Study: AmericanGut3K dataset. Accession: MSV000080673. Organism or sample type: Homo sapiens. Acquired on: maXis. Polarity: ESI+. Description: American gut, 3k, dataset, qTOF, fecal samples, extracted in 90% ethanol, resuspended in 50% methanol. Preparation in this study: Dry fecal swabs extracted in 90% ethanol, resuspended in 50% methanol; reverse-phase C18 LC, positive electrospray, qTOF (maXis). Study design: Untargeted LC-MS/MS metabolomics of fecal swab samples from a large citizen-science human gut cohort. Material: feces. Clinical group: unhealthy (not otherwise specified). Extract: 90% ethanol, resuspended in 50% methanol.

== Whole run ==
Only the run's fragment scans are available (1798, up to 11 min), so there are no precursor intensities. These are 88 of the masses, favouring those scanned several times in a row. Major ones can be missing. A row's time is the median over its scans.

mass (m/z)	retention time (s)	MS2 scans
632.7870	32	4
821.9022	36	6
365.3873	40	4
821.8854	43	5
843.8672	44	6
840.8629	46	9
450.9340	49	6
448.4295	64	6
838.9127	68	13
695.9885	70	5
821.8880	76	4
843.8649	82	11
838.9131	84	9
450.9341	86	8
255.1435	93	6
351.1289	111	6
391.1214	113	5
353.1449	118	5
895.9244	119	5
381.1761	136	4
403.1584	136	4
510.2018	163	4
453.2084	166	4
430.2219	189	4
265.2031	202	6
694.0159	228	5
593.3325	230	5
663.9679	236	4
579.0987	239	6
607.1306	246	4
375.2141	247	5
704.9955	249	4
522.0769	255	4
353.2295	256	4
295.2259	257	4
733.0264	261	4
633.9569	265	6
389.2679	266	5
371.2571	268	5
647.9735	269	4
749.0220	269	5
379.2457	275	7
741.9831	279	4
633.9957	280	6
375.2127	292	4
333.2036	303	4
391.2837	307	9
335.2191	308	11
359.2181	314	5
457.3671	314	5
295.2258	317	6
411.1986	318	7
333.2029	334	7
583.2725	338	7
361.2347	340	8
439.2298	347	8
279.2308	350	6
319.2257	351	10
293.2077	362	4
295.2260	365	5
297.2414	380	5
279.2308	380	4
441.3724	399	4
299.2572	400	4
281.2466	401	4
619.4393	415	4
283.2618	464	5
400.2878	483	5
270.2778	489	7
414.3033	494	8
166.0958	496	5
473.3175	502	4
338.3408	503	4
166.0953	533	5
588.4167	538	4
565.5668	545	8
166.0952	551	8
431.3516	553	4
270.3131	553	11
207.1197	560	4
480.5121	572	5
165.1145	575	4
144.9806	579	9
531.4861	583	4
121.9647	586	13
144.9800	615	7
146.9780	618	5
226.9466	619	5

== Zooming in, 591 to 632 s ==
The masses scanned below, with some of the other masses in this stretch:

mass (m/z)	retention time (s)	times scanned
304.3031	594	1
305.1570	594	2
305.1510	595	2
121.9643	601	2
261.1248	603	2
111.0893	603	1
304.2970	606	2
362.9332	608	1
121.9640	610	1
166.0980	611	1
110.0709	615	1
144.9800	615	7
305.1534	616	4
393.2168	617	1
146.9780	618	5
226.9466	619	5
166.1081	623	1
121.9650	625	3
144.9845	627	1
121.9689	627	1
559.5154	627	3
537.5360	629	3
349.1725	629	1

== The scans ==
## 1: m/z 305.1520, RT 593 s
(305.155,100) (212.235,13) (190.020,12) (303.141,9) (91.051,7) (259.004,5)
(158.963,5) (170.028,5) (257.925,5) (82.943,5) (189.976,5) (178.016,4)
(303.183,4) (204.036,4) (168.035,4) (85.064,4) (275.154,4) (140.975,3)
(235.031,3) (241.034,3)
Ion formula probably C16H22ClN4+. A better scan would help confirm this.

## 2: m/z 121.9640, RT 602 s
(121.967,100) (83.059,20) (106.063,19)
Likely inorganic or metal-containing ion. A better scan would help confirm this.

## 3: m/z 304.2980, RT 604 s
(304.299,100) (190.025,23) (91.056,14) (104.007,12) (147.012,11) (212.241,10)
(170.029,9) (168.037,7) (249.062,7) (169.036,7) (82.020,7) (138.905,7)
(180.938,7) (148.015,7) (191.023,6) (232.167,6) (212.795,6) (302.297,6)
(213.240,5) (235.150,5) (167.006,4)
The ion is C21H38N+. A better scan would help confirm this.

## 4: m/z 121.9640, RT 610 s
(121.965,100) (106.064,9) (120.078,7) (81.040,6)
Likely inorganic or metal-containing ion. A better scan would help confirm this.

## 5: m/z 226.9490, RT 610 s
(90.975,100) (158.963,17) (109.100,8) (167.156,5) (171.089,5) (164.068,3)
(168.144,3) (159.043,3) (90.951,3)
Likely salt cluster ion.

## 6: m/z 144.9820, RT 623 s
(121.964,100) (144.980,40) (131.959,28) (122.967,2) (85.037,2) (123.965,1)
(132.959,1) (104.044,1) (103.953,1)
The ion is C2H7ClO3P+. A better scan would help confirm this. Some main peaks are unassigned, so the spectrum may be mixed.

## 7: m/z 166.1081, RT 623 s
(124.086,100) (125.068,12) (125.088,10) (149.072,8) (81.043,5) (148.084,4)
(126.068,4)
Ion C7H12N5+, likely [M+H]+ of C7H11N5; structure open. A better scan would help confirm this.
Peaks: 81.043 C4H5N2+ (loss of C3H7N3); 124.086 C6H10N3+ (loss of CH2N2)
Candidates for C7H11N5 [M+H]+, with the chance of each: 2-(4,6-dimethylpyrimidin-2-yl)guanidine, Cc1cc(C)nc(N=C(N)N)n1: 17%; 2-(2,6-dimethylpyrimidin-4-yl)guanidine, Cc1cc(N=C(N)N)nc(C)n1: 6%; none of these: 77%

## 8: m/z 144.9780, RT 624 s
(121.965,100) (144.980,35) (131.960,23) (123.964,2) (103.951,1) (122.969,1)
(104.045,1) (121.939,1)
Likely inorganic or metal-containing ion. A better scan would help confirm this.

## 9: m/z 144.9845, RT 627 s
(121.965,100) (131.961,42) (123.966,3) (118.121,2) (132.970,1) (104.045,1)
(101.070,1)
Ion formula probably C5H2N2NaS+. Some main peaks are unassigned, so the spectrum may be mixed.

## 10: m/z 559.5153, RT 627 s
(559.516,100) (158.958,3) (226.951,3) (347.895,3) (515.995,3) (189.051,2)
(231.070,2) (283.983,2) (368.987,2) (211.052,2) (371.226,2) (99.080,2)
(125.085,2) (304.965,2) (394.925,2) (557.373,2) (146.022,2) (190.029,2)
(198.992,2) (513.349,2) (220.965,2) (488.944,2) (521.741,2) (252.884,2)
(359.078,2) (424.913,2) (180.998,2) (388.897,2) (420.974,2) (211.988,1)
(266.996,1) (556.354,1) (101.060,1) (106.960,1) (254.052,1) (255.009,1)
Ion formula probably C34H68N2NaO2+. This ion alone may not settle the call.

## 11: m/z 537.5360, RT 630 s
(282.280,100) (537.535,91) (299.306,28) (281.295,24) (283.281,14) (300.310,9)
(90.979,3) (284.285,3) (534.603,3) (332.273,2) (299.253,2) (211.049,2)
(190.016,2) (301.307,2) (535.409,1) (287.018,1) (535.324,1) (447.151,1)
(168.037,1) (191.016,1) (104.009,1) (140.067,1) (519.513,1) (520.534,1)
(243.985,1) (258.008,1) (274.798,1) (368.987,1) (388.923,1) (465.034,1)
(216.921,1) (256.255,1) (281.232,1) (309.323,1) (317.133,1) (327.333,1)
[M+H]+ of C34H68N2O2; a weak lead is N-[2-(hexadecanoylamino)ethyl]hexadecanamide, CCCCCCCCCCCCCCCC(=O)NCCNC(=O)CCCCCCCCCCCCCCC or something close to it.
Peaks: 281.295 C18H37N2+; 282.280 C18H36NO+; 299.306 C18H39N2O+; 537.535 C34H69N2O2+ precursor

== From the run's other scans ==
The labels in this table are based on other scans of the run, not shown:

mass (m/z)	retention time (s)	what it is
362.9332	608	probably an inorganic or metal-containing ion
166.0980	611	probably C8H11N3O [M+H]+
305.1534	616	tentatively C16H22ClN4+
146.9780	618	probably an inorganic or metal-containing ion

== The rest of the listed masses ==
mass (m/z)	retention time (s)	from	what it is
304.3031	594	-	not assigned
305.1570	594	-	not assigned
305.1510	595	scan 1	tentatively C16H22ClN4+
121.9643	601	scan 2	probably an inorganic or metal-containing ion
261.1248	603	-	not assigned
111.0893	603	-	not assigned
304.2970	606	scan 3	probably C21H38N+
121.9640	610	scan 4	probably an inorganic or metal-containing ion
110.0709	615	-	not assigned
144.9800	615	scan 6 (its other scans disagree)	probably C2H7ClO3P+ (the spectrum may be mixed)
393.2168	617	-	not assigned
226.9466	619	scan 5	probably a salt cluster ion
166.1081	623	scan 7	probably C7H11N5 [M+H]+
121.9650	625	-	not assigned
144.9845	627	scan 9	tentatively C5H2N2NaS+ (the spectrum may be mixed)
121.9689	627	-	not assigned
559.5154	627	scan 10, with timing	probably [M+Na]+ of the molecule that gives 537.5360 (tentatively N-[2-(hexadecanoylamino)ethyl]hexadecanamide or an isomer), usually a lab contaminant
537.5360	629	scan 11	tentatively N-[2-(hexadecanoylamino)ethyl]hexadecanamide or an isomer, C34H68N2O2 [M+H]+, usually a lab contaminant
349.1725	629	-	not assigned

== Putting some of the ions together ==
- At 629 s, 2 masses probably come from one molecule, tentatively N-[2-(hexadecanoylamino)ethyl]hexadecanamide or an isomer (C34H68N2O2), usually a lab contaminant: 537.5360 [M+H]+ and 559.5154 [M+Na]+.